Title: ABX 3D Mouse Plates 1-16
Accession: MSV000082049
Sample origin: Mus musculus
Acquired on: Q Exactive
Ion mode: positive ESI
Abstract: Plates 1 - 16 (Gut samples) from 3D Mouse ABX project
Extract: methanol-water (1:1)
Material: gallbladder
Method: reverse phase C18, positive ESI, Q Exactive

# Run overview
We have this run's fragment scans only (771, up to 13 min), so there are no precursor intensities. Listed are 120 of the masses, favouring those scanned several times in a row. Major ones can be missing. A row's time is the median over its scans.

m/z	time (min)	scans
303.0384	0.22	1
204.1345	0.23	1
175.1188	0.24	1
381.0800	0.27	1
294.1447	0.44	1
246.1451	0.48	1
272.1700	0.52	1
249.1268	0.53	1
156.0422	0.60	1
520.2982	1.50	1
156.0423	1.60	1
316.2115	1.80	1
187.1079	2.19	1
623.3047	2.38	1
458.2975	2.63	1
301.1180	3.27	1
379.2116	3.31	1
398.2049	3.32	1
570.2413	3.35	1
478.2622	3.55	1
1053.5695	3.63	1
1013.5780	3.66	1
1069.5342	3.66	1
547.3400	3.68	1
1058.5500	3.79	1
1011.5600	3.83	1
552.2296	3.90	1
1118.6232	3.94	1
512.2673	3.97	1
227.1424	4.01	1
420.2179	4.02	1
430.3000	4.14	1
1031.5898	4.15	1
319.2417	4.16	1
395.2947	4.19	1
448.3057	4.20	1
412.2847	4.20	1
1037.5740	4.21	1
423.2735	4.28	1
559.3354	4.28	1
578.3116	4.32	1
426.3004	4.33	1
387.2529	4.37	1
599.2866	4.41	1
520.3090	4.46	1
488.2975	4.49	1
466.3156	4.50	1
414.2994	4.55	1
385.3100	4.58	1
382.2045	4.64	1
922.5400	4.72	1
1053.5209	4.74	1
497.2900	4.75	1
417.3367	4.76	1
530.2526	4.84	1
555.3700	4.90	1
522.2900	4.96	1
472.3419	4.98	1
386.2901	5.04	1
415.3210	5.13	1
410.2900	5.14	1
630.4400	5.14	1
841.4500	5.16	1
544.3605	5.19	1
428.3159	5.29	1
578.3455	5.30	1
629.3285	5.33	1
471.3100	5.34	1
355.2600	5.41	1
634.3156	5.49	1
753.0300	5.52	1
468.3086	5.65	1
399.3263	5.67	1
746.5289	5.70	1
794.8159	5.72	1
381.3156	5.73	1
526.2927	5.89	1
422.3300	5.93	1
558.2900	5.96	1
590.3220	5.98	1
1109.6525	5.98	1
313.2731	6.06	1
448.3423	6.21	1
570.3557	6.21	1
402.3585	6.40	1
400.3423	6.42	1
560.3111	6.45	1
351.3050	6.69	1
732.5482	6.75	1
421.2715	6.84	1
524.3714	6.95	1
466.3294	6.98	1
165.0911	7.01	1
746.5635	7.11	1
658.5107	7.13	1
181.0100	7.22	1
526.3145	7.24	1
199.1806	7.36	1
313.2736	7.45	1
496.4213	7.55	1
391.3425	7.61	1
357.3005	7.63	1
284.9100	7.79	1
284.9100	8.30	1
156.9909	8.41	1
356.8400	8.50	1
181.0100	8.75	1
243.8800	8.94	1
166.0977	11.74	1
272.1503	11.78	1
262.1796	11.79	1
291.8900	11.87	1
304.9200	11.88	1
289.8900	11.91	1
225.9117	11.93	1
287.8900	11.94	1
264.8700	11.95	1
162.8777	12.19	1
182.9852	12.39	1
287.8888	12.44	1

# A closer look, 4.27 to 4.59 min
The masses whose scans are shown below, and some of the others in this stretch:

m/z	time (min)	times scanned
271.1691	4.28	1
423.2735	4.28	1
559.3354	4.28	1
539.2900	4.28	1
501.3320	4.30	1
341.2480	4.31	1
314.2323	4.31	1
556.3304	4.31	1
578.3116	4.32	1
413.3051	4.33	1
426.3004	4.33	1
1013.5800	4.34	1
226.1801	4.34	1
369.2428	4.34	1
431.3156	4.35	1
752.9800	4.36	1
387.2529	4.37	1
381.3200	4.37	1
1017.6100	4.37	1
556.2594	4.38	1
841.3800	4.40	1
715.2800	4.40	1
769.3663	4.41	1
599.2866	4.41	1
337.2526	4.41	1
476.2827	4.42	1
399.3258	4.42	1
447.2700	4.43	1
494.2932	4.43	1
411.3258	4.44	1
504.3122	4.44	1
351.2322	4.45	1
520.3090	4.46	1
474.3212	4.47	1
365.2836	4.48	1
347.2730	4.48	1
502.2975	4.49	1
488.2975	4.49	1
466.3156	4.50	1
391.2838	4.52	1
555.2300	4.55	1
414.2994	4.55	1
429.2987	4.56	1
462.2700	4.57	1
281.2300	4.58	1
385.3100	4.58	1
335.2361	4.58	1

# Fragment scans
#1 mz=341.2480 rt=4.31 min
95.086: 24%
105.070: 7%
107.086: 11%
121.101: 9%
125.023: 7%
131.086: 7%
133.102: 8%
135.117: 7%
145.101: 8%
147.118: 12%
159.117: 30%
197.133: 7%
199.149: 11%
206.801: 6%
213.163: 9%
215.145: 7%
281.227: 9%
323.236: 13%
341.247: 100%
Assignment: Ion formula probably C23H33O2+. Confidence 0.67.

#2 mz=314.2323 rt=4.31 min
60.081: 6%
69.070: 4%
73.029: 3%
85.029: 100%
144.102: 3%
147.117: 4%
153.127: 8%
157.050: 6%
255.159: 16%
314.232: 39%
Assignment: Fragments: 255.159 C14H23O4+, 157.050 C7H9O4+, 153.127 C10H17O+, 85.029 C4H5O2+, 69.070 C5H9+, 60.081 C3H10N+. Fragments are those of a acylcarnitine. Mass fits CAR 10:1, C17H31NO4, as [M+H]+. The chain is known only by its carbons and double bonds.

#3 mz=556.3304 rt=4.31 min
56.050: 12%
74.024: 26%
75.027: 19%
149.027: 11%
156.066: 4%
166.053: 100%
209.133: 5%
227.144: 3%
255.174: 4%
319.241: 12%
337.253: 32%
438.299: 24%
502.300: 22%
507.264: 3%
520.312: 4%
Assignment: Ion C29H50NO7S+, likely [M+H]+ of C29H49NO7S; structure open. Confidence 0.98. Likely class: Steroids and steroid derivatives.
Structure candidates for C29H49NO7S [M+H]+, most likely first: CC(CCC(=O)NC(CCS(C)=O)C(=O)O)C1CCC2C3C(O)CC4CC(O)CCC4(C)C3CC(O)C12C (in silico) 0.17; CC(CCC(=O)NC(CCS(C)=O)C(=O)O)C1CCC2C3C(O)C(O)C4CC(O)CCC4(C)C3CCC12C (in silico) 0.04; other 0.79

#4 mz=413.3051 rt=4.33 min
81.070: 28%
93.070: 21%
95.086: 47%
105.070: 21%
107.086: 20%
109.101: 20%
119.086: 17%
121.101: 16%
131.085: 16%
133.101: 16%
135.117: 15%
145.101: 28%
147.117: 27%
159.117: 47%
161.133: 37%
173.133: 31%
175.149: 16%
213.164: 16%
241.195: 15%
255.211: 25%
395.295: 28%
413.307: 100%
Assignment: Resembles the [M+H-H2O]+ spectrum of 9-acetyl-17-hydroxy-10,14-dimethyl-20-oxahexacyclo[11.9.0.0<2,10>.0<4,9>.0<14, 19>.0<19,21>]docosane (CC(=O)C12CCCCC1CC1C3CC4OC45CC(O)CCC5(C)C3CCC12C, m/z 369.2788); the precursor differs by +C2H4O. Ion formula C27H41O3+. The formula is firmer than the structure.

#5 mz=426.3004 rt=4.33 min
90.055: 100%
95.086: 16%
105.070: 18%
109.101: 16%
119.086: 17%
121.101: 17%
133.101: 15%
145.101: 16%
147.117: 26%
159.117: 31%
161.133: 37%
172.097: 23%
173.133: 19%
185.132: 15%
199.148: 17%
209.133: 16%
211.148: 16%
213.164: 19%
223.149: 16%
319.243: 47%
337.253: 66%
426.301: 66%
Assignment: Peaks explained: 337.253 C24H33O+, 319.243 C24H31+, 161.133 C12H17+, 90.055 C3H8NO2+. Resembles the [M+H-2H2O]+ spectrum of Ala-HDCA (CC(NC(=O)CCC(C)C1CCC2C3CC(O)C4CC(O)CCC4(C)C3CCC12C)C(=O)O, m/z 428.3159); the precursor differs by -H2. Ion formula C27H40NO3+. Treat the relationship as a lead only.

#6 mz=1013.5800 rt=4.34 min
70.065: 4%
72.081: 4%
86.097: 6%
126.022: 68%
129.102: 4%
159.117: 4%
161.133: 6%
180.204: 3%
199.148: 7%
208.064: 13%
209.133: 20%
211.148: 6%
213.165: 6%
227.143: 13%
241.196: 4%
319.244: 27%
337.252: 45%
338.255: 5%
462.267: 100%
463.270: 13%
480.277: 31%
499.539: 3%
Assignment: The ion is C52H89N2O13S2+. This ion alone may not settle the call. Confidence 0.97.

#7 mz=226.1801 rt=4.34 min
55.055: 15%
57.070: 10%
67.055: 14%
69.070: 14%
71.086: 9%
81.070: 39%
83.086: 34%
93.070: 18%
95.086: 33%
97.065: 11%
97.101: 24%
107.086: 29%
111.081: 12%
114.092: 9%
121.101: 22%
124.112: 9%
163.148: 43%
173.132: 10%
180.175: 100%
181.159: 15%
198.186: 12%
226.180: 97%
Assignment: The ion is C13H24NO2+. Confidence 1.00.
Structure candidates, most likely first: 13-amino-13-oxotridecanoic acid, NC(=O)CCCCCCCCCCCC(=O)O as [M+H-H2O]+ (in silico) 0.09; azacyclotetradecane-2,14-dione, O=C1CCCCCCCCCCCC(=O)N1 as [M+H]+ 0.03; 12-(methylamino)-12-oxododecanoic acid, CNC(=O)CCCCCCCCCCC(=O)O as [M+H-H2O]+ 0.03; other 0.85

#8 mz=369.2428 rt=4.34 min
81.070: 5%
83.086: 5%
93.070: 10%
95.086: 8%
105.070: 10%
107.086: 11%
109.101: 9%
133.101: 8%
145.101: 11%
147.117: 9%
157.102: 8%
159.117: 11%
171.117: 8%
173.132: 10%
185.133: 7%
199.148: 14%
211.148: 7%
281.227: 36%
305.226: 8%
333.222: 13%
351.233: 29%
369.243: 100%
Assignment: The ion is C24H33O3+. Confidence 1.00. Likely class: Steroids and steroid derivatives.

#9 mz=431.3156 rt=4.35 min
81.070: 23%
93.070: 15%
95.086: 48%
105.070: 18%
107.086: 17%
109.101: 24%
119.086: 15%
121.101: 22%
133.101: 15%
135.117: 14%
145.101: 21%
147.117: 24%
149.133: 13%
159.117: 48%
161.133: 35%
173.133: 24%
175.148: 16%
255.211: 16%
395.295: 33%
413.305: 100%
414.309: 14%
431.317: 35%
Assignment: The ion is C27H43O4+. Confidence 1.00. Likely class: Steroids and steroid derivatives.

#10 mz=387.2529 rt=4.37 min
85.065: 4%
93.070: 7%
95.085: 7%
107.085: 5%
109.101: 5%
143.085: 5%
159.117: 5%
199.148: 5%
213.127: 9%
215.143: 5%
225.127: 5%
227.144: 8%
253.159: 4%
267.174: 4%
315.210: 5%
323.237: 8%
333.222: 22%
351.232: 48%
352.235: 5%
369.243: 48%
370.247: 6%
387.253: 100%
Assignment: Level 3: related to the [M+H-2H2O]+ ion of 3alpha,6beta,7beta,12alpha-Tetrahydroxy-5beta-cholan-24-oic Acid, CC(CCC(=O)O)C1CCC2C3C(O)C(O)C4CC(O)CCC4(C)C3CC(O)C12C, with -H2 (-2.0157 Da). Ion formula C24H35O4+. The formula is firmer than the structure.

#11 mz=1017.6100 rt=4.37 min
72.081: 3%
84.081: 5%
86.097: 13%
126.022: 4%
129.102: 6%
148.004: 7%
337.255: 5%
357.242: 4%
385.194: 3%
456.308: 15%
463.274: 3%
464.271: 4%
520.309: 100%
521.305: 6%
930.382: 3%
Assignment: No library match. Formula: undetermined. Fragments with one fitting formula: 129.102 C6H13N2O+, 86.097 C5H12N+.

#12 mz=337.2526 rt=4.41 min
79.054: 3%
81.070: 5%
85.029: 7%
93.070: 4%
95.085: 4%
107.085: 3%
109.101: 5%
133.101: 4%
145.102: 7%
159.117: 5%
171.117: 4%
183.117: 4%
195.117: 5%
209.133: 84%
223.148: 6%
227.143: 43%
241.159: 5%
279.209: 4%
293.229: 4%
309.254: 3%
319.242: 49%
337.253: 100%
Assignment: Fragments: 319.242 C24H31+, 227.143 C16H19O+, 223.148 C17H19+, 209.133 C16H17+, 159.117 C12H15+, 145.102 C11H13+. Ion formula probably C24H33O+. Confidence 0.80.

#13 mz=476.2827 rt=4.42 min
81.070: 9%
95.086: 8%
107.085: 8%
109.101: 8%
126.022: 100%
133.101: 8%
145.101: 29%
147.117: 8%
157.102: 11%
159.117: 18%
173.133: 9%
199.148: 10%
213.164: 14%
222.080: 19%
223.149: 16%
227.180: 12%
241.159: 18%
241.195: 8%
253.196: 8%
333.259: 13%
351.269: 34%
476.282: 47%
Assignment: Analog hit: (((7a,12b)-7,12-dihydroxy-24-oxocholan-24-yl)amino)ethanesulfonic acid | CC(CCC(=O)NCCS(=O)(=O)O)C1CCC2C3C(O)CC4CCCCC4(C)C3CC(O)C12C | [M+H-2H2O]+ | delta +12.0000 | +C. That gives C27H42NO4S+. The link is tentative.

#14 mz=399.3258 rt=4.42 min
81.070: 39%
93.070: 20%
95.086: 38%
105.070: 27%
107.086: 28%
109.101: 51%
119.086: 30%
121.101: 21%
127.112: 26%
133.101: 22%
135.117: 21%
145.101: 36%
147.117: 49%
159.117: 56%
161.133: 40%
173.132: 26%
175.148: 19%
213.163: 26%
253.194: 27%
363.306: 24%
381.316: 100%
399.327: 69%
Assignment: Assigned ions: 381.316 C27H41O+, 161.133 C12H17+, 159.117 C12H15+, 147.117 C11H15+, 109.101 C8H13+, 81.070 C6H9+. The ion is C27H43O2+. Confidence 1.00. Likely class: Steroids and steroid derivatives.

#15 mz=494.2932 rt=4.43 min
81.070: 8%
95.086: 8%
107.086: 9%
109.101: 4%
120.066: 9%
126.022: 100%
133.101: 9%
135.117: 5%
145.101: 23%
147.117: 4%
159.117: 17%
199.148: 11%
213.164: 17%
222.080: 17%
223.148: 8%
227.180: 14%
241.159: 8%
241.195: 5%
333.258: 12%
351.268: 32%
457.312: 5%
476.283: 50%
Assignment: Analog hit: Taurocholic acid | CC(CCC(=O)NCCS(=O)(=O)O)C1CCC2C3C(O)CC4CC(O)CCC4(C)C3CC(O)C12C | [M+H-2H2O]+ | delta +14.0157 | +CH2. That gives C27H44NO5S+. Suggests one more CH2 (methylated form or homolog). The scaffold is a hypothesis.

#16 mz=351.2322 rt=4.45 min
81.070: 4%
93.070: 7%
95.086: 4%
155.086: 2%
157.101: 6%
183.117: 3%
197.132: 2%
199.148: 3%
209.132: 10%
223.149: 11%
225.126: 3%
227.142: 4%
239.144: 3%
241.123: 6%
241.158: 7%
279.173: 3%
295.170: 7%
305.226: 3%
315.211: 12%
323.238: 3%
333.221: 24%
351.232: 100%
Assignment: Ion formula probably C24H31O2+. This ion alone may not settle the call. Confidence 0.67.

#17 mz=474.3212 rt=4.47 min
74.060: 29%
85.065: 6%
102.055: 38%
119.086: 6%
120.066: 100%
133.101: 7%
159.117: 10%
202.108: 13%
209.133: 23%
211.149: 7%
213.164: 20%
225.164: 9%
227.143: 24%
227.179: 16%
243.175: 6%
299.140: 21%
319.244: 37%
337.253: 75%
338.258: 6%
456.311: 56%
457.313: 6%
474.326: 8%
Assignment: The ion is C28H44NO5+. Confidence 1.00. Likely class: Steroids and steroid derivatives.

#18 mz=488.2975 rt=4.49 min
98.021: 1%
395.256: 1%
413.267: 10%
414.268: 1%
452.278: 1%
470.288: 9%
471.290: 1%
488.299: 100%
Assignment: Fragments: 470.288 C26H41NNaO5+, 413.267 C24H38NaO4+. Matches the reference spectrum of glycocholic acid. Formula C26H43NO6, ion [M+Na]+, structure CC(CCC(=O)NCC(=O)O)C1CCC2C3C(O)CC4CC(O)CCC4(C)C3CC(O)C12C. Stereochemistry is not determined. Belongs to Lipids and lipid-like molecules / Steroids and steroid derivatives.

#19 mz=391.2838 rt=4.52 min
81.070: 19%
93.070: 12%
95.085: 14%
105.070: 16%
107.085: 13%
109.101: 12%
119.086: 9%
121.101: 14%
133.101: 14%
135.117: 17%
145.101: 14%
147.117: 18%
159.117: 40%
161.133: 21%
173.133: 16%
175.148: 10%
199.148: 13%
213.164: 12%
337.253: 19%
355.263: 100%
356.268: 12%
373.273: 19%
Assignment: Ion C24H39O4+, likely [M+H]+ of C24H38O4; structure open. Confidence 0.81. Likely class: Steroids and steroid derivatives.
Structure candidates for C24H38O4 [M+H]+, most likely first: CC(CCC(=O)O)C1CCC2C3CC(=O)C4CC(O)CCC4(C)C3CCC12C 0.09; 3beta,7beta-Dihydroxychol-5-en-24-oic Acid, CC(CCC(=O)O)C1CCC2C3C(O)C=C4CC(O)CCC4(C)C3CCC12C 0.05; other 0.86

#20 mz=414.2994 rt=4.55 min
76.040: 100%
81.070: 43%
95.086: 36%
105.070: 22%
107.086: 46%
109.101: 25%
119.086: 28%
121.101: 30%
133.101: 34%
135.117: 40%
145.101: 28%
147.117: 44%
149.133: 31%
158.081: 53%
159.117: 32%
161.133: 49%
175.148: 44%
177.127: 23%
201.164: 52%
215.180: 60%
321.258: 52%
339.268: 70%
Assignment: Neutral losses: C2H5NO2 (glycine) to 339.268. C26H43NO5, seen as [M+H-2H2O]+. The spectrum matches Glycoursodeoxycholic acid, CC(CCC(=O)NCC(=O)O)C1CCC2C3C(O)CC4CC(O)CCC4(C)C3CCC12C (MSI level 2). No standard was run, so an isomer is possible. Compound class: Lipids and lipid-like molecules > Steroids and steroid derivatives.

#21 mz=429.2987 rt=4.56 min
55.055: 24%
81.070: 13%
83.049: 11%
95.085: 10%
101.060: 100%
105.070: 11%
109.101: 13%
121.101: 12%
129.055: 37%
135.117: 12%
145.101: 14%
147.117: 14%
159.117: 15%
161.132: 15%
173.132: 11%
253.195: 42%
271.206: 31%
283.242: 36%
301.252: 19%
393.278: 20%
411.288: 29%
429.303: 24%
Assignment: Assigned ions: 283.242 C21H31+, 253.195 C19H25+, 129.055 C6H9O3+, 101.060 C5H9O2+. The ion is C27H41O4+. Confidence 0.98.

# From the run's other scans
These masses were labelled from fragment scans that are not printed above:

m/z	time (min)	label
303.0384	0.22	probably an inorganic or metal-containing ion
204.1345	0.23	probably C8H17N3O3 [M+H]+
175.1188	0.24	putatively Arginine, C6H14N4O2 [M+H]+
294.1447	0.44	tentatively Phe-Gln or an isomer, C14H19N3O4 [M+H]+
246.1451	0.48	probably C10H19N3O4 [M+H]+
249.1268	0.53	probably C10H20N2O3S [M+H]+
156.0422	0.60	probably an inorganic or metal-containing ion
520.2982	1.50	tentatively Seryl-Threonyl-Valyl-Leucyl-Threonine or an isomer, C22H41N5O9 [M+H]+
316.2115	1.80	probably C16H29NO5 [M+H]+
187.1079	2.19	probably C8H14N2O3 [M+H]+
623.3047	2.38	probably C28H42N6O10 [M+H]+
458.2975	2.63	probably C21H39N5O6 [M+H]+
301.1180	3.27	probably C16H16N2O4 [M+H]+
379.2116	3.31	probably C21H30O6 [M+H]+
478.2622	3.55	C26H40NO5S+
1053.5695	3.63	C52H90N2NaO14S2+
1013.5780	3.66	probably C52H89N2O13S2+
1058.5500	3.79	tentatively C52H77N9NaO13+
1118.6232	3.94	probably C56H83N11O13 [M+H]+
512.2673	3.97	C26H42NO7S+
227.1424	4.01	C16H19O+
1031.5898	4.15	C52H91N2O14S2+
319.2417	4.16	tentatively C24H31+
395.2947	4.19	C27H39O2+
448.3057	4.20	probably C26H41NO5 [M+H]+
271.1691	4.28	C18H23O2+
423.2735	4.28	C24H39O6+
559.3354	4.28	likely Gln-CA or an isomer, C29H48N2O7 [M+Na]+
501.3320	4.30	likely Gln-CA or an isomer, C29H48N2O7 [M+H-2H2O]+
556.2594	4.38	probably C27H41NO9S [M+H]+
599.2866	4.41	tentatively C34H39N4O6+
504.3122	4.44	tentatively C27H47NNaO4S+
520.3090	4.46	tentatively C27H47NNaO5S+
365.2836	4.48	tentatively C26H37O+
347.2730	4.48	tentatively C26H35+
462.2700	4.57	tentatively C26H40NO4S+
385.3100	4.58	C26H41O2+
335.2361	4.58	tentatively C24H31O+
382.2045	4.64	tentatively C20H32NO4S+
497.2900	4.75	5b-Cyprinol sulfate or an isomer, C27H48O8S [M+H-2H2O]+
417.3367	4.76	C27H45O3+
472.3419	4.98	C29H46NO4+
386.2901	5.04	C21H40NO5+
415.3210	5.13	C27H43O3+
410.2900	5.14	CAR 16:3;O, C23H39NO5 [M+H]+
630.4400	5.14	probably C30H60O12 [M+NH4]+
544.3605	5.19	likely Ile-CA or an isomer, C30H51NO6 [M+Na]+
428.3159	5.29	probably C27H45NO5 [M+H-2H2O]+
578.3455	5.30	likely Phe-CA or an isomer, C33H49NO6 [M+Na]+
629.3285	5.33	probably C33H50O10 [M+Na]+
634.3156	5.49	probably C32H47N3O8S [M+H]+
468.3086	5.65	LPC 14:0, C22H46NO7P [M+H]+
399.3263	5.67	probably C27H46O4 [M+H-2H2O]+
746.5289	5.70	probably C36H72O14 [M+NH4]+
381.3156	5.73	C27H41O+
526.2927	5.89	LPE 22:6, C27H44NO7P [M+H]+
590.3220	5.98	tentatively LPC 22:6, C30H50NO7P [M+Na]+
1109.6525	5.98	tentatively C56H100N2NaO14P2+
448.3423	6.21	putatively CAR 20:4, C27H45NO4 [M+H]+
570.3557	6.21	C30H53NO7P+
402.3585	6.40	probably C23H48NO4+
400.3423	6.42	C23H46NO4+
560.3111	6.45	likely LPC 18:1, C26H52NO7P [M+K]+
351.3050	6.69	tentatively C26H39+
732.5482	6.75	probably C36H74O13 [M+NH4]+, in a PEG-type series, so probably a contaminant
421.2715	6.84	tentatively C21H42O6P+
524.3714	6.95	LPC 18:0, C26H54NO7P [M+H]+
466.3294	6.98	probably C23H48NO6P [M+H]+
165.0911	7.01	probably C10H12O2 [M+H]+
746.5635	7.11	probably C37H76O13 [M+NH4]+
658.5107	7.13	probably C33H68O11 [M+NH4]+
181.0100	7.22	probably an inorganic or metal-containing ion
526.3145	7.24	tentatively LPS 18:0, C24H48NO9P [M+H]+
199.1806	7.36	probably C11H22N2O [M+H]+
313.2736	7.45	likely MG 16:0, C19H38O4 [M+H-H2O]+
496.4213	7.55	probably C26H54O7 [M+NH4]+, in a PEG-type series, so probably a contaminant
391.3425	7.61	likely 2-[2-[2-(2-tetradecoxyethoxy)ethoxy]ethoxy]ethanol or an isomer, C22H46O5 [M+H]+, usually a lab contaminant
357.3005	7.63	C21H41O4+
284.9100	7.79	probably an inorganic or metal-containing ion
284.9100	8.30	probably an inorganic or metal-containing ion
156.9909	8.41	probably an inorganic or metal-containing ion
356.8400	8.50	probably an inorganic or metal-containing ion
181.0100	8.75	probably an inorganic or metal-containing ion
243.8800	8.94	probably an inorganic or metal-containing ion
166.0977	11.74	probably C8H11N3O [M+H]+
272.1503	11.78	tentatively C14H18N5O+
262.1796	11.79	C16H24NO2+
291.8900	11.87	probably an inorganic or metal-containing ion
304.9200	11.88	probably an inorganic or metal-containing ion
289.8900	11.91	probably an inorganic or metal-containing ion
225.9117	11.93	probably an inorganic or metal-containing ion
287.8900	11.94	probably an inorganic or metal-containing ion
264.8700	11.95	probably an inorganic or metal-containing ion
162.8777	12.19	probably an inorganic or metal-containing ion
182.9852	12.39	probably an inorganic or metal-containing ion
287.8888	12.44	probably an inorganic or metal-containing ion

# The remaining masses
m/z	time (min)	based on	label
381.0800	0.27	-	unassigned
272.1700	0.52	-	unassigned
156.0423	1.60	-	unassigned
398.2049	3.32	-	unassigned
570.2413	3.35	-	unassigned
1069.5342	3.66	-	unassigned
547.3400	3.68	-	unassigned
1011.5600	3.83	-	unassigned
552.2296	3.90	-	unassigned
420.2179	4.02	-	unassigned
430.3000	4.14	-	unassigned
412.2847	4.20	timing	probably [M+H-2H2O]+ of the molecule that gives 448.3057 (C26H41NO5)
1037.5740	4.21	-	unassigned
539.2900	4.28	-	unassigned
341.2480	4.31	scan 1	tentatively C23H33O2+
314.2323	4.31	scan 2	CAR 10:1, C17H31NO4 [M+H]+
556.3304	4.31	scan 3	probably C29H49NO7S [M+H]+
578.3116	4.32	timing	probably [M+Na]+ of the molecule that gives 556.3304 (C29H49NO7S)
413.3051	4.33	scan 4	C27H41O3+
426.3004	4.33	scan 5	C27H40NO3+
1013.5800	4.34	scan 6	probably C52H89N2O13S2+
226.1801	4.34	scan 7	C13H24NO2+
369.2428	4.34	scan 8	C24H33O3+
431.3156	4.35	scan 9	C27H43O4+
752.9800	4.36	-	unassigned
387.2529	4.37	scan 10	C24H35O4+
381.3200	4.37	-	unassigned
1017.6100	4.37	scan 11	unassigned
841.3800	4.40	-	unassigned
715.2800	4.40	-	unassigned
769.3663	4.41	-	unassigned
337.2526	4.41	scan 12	tentatively C24H33O+
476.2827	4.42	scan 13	C27H42NO4S+
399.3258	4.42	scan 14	C27H43O2+
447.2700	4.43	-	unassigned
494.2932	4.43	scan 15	C27H44NO5S+
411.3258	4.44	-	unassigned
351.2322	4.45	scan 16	tentatively C24H31O2+
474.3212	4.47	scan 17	C28H44NO5+
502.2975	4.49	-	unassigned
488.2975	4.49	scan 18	putatively glycocholic acid, C26H43NO6 [M+Na]+
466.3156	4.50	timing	probably [M+H]+ of the molecule that gives 488.2975 (putatively glycocholic acid)
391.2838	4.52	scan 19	probably C24H38O4 [M+H]+
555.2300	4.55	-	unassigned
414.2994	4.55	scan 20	putatively Glycoursodeoxycholic acid, C26H43NO5 [M+H-2H2O]+
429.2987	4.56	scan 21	C27H41O4+
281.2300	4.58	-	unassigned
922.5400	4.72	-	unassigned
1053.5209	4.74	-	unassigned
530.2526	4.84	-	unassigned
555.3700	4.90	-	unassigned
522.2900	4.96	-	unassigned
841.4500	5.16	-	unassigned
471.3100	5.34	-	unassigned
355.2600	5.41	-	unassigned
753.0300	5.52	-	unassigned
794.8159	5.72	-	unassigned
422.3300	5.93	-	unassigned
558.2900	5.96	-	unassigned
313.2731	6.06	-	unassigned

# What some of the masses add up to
- At 4.20 min, 2 masses probably come from one molecule, C26H41NO5: 448.3057 [M+H]+ and 412.2847 [M+H-2H2O]+.
- At 4.31 min, 2 masses probably come from one molecule, C29H49NO7S: 556.3304 [M+H]+ and 578.3116 [M+Na]+.
- At 4.49 min, 2 masses probably come from one molecule, putatively glycocholic acid (C26H43NO6): 488.2975 [M+Na]+ and 466.3156 [M+H]+.